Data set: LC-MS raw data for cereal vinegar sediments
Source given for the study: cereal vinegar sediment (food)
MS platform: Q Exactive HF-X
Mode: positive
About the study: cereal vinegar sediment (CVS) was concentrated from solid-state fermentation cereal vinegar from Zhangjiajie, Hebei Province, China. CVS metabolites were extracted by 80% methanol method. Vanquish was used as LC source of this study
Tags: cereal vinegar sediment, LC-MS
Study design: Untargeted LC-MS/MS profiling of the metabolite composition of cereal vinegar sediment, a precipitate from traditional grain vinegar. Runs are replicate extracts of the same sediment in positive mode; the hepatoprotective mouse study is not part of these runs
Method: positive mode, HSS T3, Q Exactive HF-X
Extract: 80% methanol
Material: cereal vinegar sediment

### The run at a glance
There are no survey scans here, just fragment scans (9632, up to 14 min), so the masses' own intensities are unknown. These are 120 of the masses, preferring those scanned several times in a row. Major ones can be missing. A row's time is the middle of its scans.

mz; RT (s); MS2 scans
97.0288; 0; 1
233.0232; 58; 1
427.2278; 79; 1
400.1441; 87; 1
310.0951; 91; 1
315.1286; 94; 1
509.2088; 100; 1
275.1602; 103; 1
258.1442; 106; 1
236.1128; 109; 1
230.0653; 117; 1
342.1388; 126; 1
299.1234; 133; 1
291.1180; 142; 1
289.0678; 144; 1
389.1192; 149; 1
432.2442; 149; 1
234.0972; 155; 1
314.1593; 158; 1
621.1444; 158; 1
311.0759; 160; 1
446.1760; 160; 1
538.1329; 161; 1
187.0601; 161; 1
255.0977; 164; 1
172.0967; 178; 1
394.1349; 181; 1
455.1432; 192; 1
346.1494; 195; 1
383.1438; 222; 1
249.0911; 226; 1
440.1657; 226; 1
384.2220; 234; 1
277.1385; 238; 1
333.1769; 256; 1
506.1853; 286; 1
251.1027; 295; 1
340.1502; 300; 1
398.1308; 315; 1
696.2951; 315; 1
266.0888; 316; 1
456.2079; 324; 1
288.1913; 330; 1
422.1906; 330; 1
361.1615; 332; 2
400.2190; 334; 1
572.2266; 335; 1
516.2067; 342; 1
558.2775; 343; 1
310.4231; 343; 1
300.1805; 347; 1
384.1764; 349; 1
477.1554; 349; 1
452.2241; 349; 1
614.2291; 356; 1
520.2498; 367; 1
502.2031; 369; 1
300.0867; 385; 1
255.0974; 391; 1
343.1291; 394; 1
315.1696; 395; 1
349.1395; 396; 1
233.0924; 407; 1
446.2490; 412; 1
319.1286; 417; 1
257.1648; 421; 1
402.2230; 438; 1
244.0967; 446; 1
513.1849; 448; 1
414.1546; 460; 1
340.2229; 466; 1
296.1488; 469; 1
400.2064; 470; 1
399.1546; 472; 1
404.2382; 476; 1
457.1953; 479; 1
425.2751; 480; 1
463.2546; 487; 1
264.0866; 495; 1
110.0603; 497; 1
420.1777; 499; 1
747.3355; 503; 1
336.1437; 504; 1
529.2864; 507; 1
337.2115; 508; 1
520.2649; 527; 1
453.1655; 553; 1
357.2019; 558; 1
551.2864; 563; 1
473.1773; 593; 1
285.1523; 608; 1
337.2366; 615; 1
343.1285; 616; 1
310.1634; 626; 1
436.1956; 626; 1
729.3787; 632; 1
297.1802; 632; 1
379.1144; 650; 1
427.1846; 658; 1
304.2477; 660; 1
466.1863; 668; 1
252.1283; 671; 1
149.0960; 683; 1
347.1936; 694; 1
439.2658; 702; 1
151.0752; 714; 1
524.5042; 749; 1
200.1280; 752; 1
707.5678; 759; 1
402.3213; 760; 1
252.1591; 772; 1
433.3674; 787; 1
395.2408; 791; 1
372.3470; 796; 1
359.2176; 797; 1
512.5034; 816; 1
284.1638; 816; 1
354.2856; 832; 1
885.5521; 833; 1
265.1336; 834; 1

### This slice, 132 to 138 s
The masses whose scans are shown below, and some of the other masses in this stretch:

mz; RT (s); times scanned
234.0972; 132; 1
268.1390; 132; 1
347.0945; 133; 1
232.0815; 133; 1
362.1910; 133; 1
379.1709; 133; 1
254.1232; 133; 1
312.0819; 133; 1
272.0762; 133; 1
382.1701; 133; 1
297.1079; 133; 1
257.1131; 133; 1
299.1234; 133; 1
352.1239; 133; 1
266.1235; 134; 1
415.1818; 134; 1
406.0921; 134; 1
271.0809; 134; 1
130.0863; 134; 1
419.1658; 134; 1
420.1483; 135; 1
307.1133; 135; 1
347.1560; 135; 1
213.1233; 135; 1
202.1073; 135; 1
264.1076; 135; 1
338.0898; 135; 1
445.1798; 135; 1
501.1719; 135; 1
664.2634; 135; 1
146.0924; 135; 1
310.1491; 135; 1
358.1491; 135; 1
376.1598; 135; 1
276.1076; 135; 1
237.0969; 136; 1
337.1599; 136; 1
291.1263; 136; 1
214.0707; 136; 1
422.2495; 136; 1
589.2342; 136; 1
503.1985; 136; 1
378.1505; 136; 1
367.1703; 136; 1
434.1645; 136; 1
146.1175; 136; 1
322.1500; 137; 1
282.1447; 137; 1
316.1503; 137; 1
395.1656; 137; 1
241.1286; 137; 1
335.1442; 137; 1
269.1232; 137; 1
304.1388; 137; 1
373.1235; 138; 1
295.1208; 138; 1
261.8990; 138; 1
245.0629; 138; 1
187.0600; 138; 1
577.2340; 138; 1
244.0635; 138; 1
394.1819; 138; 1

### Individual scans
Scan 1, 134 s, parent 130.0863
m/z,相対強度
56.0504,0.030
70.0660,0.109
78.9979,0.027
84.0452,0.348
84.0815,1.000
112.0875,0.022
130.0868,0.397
Ion formula C6H12NO2+; adduct and structure open. Possibly formed in the source.
Peak assignments:
130.0868: precursor
84.0815: C5H10N+ (CH2O2 lost)
84.0452: C4H6NO+ (C2H6O lost)
70.0660: C4H8N+ (C2H4O2 lost)

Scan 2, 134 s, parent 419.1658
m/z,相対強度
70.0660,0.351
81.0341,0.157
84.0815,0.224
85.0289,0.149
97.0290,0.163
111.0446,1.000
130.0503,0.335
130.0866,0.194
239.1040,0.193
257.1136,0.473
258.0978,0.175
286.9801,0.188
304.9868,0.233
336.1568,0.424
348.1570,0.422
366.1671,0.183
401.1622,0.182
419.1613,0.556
Neutral losses: C6H10O5 to 257.1136, C6H12O6 to 239.1040. Low-mass fragments fit 130.0866 C6H12NO2+, 130.0503 C5H8NO3+, 111.0446 C6H7O2+, 97.0290 C5H5O2+, 85.0289 C4H5O2+, 84.0815 C5H10N+, 81.0341 C5H5O+. Possible markers: 84.0815 (lysine or pipecolate immonium). Formula: undetermined. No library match.

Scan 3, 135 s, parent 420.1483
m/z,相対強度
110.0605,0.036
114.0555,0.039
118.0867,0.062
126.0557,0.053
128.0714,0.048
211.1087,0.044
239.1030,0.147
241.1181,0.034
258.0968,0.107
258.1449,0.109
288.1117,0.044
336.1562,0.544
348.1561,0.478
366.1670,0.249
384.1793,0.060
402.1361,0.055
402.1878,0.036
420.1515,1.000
Neutral losses: C6H10O5 to 258.0968. Low-mass fragments fit 128.0714 C6H10NO2+, 126.0557 C6H8NO2+, 118.0867 C5H12NO2+, 114.0555 C5H8NO2+, 110.0605 C6H8NO+. Formula: undetermined. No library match.

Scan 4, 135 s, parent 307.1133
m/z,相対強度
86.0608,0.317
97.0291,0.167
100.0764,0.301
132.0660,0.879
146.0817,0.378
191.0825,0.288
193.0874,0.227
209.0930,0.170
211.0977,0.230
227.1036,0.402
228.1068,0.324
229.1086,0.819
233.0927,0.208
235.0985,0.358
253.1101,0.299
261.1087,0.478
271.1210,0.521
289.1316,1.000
C11H19N2O8+; most likely C11H18N2O8 as [M+H]+. No structure assigned.

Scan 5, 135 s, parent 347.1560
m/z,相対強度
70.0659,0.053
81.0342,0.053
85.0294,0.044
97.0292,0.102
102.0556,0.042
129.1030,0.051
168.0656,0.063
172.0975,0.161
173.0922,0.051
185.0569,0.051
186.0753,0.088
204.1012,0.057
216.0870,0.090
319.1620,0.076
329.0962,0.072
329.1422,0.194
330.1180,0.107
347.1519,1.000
Neutral losses: CO to 319.1620. Low-mass fragments fit 172.0975 C8H14NO3+, 129.1030 C6H13N2O+, 102.0556 C4H8NO2+, 97.0292 C5H5O2+, 81.0342 C5H5O+, 70.0659 C4H8N+. Possible markers: 70.0659 (proline immonium). Formula: undetermined. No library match.

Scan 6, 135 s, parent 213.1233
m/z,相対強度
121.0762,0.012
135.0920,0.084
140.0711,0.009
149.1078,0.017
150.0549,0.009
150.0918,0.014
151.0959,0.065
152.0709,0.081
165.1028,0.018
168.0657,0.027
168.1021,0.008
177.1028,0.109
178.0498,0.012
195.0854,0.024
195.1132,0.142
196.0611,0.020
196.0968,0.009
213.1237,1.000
Ion formula C10H17N2O3+; adduct and structure open.
Peak assignments:
213.1237: precursor
196.0968: C10H14NO3+ (NH3 lost)
195.1132: C10H15N2O2+ (H2O lost)
177.1028: C10H13N2O+ (2 H2O lost)
168.1021: C9H14NO2+ (CH3NO lost)
168.0657: C8H10NO3+ (C2H7N lost)
165.1028: C9H13N2O+ (CH4O2 lost)
152.0709: C8H10NO2+ (C2H7NO lost)
150.0918: C9H12NO+ (CH5NO2 lost)
150.0549: C8H8NO2+
149.1078: C9H13N2+ (CH2O2 + H2O lost)
140.0711: C7H10NO2+ (C3H7NO lost)
135.0920: C8H11N2+ (C2H6O3 lost)
121.0762: C7H9N2+ (C3H8O3 lost)

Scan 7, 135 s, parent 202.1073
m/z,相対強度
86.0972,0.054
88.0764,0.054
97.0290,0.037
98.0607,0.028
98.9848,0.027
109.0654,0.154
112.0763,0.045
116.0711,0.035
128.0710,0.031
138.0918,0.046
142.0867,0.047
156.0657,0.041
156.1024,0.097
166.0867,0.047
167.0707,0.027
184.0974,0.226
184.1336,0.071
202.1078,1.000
Ion formula C9H16NO4+; adduct and structure open.
Peak assignments:
202.1078: precursor
184.0974: C9H14NO3+ (H2O lost)
167.0707: C9H11O3+ (H2O + NH3 lost)
166.0867: C9H12NO2+ (2 H2O lost)
156.1024: C8H14NO2+ (CH2O2 lost)
156.0657: C7H10NO3+ (C2H6O lost)
142.0867: C7H12NO2+ (C2H4O2 lost)
138.0918: C8H12NO+ (CH2O2 + H2O lost)
128.0710: C6H10NO2+ (C3H6O2 lost)
116.0711: C5H10NO2+ (C4H6O2 lost)
112.0763: C6H10NO+ (C3H6O3 lost)
109.0654: C7H9O+ (C2H7NO3 lost)
98.0607: C5H8NO+
97.0290: C5H5O2+
88.0764: C4H10NO+
86.0972: C5H12N+

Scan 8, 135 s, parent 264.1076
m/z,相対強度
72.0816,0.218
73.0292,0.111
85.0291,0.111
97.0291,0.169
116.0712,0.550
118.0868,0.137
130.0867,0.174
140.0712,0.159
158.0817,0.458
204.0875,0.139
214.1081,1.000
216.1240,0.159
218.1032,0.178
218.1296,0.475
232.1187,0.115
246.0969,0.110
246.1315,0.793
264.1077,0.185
C10H18NO7+; most likely C10H17NO7 as [M+H]+. No structure assigned.

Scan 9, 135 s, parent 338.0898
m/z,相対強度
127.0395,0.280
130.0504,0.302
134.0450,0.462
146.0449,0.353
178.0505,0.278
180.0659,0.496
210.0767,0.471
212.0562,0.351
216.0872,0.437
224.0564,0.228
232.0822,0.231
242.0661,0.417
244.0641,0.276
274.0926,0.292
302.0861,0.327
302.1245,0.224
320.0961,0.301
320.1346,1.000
Low-mass fragments fit 130.0504 C5H8NO3+, 127.0395 C6H7O3+. Formula: undetermined. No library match.

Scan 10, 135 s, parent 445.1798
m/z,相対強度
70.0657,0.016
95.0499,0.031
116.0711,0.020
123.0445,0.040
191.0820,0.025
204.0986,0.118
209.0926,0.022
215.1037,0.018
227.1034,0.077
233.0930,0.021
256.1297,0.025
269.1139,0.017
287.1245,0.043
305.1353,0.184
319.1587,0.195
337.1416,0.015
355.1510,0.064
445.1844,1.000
Low-mass fragments fit 123.0445 C7H7O2+, 116.0711 C5H10NO2+, 95.0499 C6H7O+, 70.0657 C4H8N+. Formula: undetermined. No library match.

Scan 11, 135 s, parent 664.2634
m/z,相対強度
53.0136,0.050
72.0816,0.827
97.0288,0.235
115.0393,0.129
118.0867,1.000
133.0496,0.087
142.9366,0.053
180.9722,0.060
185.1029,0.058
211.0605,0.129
Low-mass fragments fit 118.0867 C5H12NO2+, 115.0393 C5H7O3+, 97.0288 C5H5O2+, 72.0816 C4H10N+. Formula: undetermined. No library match.

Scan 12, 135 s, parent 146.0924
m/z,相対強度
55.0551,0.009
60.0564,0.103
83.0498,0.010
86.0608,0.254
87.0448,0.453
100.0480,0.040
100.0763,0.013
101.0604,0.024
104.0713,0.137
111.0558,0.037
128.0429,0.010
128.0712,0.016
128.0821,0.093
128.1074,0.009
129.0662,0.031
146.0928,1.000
Putatively 4-guanidinobutanoic acid (C5H11N3O2, [M+H]+): N(CCCC(=O)O)C(=N)N. (Organic acids and derivatives / Carboxylic acids and derivatives).
Peak assignments:
146.0928: precursor
129.0662: C5H9N2O2+ (NH3 lost)
128.0821: C5H10N3O+ (H2O lost)
111.0558: C5H7N2O+ (H2O + NH3 lost)
104.0713: C4H10NO2+ (CH2N2 lost)
87.0448: C4H7O2+ (*CCCC(=O)O)
86.0608: C4H8NO+ (CH4N2O lost)

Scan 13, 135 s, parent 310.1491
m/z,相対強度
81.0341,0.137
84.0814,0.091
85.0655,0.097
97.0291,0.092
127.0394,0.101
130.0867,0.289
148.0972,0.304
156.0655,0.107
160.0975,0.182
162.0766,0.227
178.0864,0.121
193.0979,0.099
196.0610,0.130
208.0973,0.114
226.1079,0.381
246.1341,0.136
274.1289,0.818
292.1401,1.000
C12H24NO8+; most likely C12H23NO8 as [M+H]+. No structure assigned. Likely class: Carboxylic acids and derivatives.
Peak assignments:
292.1401: C12H22NO7+ (H2O lost)
274.1289: C12H20NO6+ (2 H2O lost)
246.1341: C11H20NO5+ (CH2O2 + H2O lost)
226.1079: C11H16NO4+
208.0973: C11H14NO3+
196.0610: C9H10NO4+
178.0864: C10H12NO2+
162.0766: C6H12NO4+
160.0975: C7H14NO3+
156.0655: C7H10NO3+
148.0972: C6H14NO3+
130.0867: C6H12NO2+
127.0394: C6H7O3+
97.0291: C5H5O2+
85.0655: C5H9O+
84.0814: C5H10N+
81.0341: C5H5O+

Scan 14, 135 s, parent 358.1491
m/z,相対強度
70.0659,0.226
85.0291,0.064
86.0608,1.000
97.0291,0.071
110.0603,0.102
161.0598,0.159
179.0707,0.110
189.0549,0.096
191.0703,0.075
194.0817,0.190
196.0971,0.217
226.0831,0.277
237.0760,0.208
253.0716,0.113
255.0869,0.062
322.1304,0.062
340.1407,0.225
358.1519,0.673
The ion is best explained as C16H24NO8+.
Peak assignments:
358.1519: precursor
340.1407: C16H22NO7+ (H2O lost)
322.1304: C16H20NO6+ (2 H2O lost)
255.0869: C12H15O6+
253.0716: C12H13O6+
237.0760: C12H13O5+
196.0971: C10H14NO3+
194.0817: C10H12NO3+
191.0703: C11H11O3+
189.0549: C11H9O3+
179.0707: C10H11O3+
161.0598: C10H9O2+
110.0603: C6H8NO+
97.0291: C5H5O2+
86.0608: C4H8NO+
85.0291: C4H5O2+
70.0659: C4H8N+

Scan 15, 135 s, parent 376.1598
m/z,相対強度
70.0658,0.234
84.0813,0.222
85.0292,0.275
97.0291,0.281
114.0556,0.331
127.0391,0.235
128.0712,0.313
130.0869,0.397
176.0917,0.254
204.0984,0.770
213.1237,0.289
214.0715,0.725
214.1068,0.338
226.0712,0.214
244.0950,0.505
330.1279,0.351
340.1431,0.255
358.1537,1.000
Low-mass fragments fit 130.0869 C6H12NO2+, 128.0712 C6H10NO2+, 127.0391 C6H7O3+, 114.0556 C5H8NO2+, 97.0291 C5H5O2+, 85.0292 C4H5O2+, 84.0813 C5H10N+, 70.0658 C4H8N+. Possible markers: 84.0813 (lysine or pipecolate immonium), 70.0658 (proline immonium). Formula: undetermined. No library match.

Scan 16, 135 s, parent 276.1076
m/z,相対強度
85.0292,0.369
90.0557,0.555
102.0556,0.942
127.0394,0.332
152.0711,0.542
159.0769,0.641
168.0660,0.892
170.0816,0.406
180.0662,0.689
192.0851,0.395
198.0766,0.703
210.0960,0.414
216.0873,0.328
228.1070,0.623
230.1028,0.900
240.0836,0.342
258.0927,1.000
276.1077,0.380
Ion formula C11H18NO7+; adduct and structure open.
Peak assignments:
276.1077: precursor
230.1028: C10H16NO5+ (CH2O2 lost)
216.0873: C9H14NO5+ (C2H4O2 lost)
198.0766: C9H12NO4+ (C2H6O3 lost)
180.0662: C9H10NO3+
170.0816: C8H12NO3+
168.0660: C8H10NO3+
152.0711: C8H10NO2+
127.0394: C6H7O3+
102.0556: C4H8NO2+
90.0557: C3H8NO2+
85.0292: C4H5O2+

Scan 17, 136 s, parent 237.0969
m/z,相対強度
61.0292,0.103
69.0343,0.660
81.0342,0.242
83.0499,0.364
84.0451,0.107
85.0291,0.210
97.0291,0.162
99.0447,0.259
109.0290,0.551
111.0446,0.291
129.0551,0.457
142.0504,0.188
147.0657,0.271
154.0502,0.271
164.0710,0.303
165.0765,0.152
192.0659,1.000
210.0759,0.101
Ion formula probably C9H17O7+.
Peak assignments:
165.0765: C6H13O5+ (C3H4O2 lost)
147.0657: C6H11O4+ (C3H6O3 lost)
129.0551: C6H9O3+
111.0446: C6H7O2+
109.0290: C6H5O2+
99.0447: C5H7O2+
97.0291: C5H5O2+
85.0291: C4H5O2+
83.0499: C5H7O+
81.0342: C5H5O+
69.0343: C4H5O+
61.0292: C2H5O2+

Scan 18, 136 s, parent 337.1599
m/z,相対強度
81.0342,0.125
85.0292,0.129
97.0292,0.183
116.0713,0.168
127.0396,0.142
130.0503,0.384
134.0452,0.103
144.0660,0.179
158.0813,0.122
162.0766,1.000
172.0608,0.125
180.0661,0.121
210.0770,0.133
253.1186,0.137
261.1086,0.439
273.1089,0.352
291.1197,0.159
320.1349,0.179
C13H25N2O8+; most likely C13H24N2O8 as [M+H]+. No structure assigned.
Peak assignments:
320.1349: C13H22NO8+ (NH3 lost)
291.1197: C11H19N2O7+ (C2H6O lost)
273.1089: C11H17N2O6+
261.1086: C10H17N2O6+ (C3H8O2 lost)
253.1186: C12H17N2O4+
210.0770: C10H12NO4+
180.0661: C9H10NO3+
172.0608: C7H10NO4+
162.0766: C6H12NO4+
158.0813: C7H12NO3+
144.0660: C6H10NO3+
134.0452: C4H8NO4+
130.0503: C5H8NO3+
127.0396: C6H7O3+
116.0713: C5H10NO2+
97.0292: C5H5O2+
85.0292: C4H5O2+
81.0342: C5H5O+

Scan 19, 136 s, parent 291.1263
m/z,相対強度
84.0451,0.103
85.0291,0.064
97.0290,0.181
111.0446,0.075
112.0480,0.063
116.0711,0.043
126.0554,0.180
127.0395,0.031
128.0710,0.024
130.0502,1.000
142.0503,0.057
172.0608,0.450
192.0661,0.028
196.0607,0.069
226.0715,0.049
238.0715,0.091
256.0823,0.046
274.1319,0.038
Low-mass fragments fit 111.0446 C6H7O2+, 97.0290 C5H5O2+, 85.0291 C4H5O2+, 84.0451 C4H6NO+. Formula: undetermined. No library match.

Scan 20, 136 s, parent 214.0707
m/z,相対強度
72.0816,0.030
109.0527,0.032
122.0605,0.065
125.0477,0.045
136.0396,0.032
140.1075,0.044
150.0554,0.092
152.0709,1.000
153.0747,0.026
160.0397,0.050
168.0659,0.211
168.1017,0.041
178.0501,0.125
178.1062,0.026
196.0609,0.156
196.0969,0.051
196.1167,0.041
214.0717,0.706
Ion formula C9H12NO5+; adduct and structure open.
Peak assignments:
214.0717: precursor
196.0609: C9H10NO4+ (H2O lost)
178.0501: C9H8NO3+ (2 H2O lost)
168.0659: C8H10NO3+ (CH2O2 lost)
160.0397: C9H6NO2+ (3 H2O lost)
152.0709: C8H10NO2+ (CH2O3 lost)
150.0554: C8H8NO2+ (CH2O2 + H2O lost)
122.0605: C7H8NO+ (C2H4O4 lost)

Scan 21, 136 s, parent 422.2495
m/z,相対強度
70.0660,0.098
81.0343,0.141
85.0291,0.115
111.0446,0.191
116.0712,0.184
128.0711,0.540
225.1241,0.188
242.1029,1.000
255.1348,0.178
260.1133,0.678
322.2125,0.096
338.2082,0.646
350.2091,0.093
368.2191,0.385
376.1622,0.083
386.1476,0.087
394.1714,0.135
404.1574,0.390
Neutral losses: 3 H2O to 368.2191. Low-mass fragments fit 128.0711 C6H10NO2+, 116.0712 C5H10NO2+, 111.0446 C6H7O2+, 85.0291 C4H5O2+, 81.0343 C5H5O+. Candidate ion formulas, none certain: C18H36N3O8+ 0.16. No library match.

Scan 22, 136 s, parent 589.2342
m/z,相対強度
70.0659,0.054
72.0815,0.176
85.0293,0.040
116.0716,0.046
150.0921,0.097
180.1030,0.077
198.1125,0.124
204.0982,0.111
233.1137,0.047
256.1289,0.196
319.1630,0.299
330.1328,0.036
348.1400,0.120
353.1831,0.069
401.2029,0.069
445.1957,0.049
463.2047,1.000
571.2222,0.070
Low-mass fragments fit 150.0921 C9H12NO+, 72.0815 C4H10N+, 70.0659 C4H8N+. Formula: undetermined. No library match.

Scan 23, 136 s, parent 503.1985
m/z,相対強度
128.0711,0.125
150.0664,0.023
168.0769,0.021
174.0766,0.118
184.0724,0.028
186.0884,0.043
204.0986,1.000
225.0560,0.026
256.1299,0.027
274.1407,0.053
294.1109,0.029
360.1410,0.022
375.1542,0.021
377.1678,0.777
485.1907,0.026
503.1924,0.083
Low-mass fragments fit 128.0711 C6H10NO2+. Candidate ion formulas, none certain: C20H31N4O11+ 0.27. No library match.

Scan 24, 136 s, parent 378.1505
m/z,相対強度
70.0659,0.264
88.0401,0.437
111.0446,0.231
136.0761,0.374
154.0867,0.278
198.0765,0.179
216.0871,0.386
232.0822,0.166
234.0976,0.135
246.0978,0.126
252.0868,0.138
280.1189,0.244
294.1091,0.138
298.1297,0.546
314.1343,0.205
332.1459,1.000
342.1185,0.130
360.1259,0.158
C14H24N3O9+; most likely C14H23N3O9 as [M+H]+. No structure assigned. This scan alone may not settle the call.
Peak assignments:
332.1459: C13H22N3O7+ (CH2O2 lost)
294.1091: C13H16N3O5+
252.0868: C12H14NO5+
246.0978: C10H16NO6+
234.0976: C9H16NO6+
232.0822: C9H14NO6+
216.0871: C9H14NO5+
198.0765: C9H12NO4+
154.0867: C8H12NO2+
136.0761: C8H10NO+
111.0446: C6H7O2+
88.0401: C3H6NO2+
70.0659: C4H8N+

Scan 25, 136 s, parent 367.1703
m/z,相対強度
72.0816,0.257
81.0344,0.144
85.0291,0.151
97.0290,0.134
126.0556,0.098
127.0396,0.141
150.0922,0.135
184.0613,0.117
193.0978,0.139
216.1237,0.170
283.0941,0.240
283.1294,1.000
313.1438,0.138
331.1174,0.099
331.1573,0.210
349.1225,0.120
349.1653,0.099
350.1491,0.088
C14H27N2O9+; most likely C14H26N2O9 as [M+H]+. No structure assigned. Likely class: Carboxylic acids and derivatives.
Peak assignments:
283.1294: C13H19N2O5+
283.0941: C12H15N2O6+
216.1237: C10H18NO4+
193.0978: C10H13N2O2+
184.0613: C8H10NO4+
150.0922: C9H12NO+
127.0396: C6H7O3+
126.0556: C6H8NO2+
97.0290: C5H5O2+
85.0291: C4H5O2+
81.0344: C5H5O+
72.0816: C4H10N+

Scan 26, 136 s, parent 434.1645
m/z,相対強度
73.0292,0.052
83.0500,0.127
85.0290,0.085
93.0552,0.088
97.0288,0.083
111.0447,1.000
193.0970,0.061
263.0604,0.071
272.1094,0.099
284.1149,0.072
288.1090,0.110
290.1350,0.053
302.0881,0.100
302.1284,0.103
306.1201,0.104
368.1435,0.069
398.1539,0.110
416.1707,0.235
Neutral losses: C6H10O4 to 288.1090. Low-mass fragments fit 111.0447 C6H7O2+, 97.0288 C5H5O2+, 93.0552 C3H9O3+, 85.0290 C4H5O2+, 83.0500 C5H7O+, 73.0292 C3H5O2+. Formula: undetermined. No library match.

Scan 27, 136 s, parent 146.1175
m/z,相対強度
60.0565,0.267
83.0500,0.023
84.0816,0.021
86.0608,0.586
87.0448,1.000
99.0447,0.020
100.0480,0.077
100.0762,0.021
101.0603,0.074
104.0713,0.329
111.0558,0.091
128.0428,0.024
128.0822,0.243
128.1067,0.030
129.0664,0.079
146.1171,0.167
Ion formula C7H16NO2+; adduct and structure open.
Peak assignments:
146.1171: precursor
104.0713: C4H10NO2+ (C3H6 lost)
101.0603: C5H9O2+ (C2H7N lost)
87.0448: C4H7O2+ (C3H9N lost)
86.0608: C4H8NO+ (C3H8O lost)

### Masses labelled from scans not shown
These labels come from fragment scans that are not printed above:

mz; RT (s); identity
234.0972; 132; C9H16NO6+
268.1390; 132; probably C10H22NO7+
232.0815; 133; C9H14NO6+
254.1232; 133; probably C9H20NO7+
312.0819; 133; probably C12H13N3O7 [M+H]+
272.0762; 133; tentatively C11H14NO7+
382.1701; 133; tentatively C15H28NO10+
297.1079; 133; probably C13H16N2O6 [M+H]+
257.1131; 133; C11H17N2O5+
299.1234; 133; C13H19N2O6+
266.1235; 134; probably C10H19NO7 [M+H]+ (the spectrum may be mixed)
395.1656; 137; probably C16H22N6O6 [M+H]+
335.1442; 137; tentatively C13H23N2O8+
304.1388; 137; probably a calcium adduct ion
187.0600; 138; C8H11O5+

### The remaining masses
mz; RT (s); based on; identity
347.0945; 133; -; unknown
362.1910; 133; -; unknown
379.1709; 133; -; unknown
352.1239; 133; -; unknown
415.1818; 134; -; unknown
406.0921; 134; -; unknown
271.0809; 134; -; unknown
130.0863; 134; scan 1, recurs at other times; C6H12NO2+ (perhaps background, or a peak's tail)
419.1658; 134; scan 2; unknown
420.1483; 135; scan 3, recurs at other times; unknown (perhaps background, or a peak's tail)
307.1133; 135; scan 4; probably C11H18N2O8 [M+H]+
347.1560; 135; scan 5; unknown
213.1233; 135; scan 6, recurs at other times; C10H17N2O3+ (perhaps background, or a peak's tail)
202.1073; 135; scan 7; C9H16NO4+
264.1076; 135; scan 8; probably C10H17NO7 [M+H]+
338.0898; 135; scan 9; unknown
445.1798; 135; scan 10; unknown
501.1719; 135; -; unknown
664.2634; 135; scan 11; unknown
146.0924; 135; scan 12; putatively 4-guanidinobutanoic acid, C5H11N3O2 [M+H]+
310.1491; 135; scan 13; probably C12H23NO8 [M+H]+
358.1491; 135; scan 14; C16H24NO8+
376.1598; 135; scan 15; unknown
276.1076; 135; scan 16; C11H18NO7+
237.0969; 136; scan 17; tentatively C9H17O7+
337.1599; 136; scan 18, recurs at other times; probably C13H24N2O8 [M+H]+ (perhaps background, or a peak's tail)
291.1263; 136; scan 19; unknown
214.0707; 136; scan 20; C9H12NO5+
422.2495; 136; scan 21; unknown
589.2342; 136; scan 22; unknown
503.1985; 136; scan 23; unknown
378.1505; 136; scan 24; probably C14H23N3O9 [M+H]+
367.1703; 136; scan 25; probably C14H26N2O9 [M+H]+
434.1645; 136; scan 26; unknown
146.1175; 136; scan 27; C7H16NO2+
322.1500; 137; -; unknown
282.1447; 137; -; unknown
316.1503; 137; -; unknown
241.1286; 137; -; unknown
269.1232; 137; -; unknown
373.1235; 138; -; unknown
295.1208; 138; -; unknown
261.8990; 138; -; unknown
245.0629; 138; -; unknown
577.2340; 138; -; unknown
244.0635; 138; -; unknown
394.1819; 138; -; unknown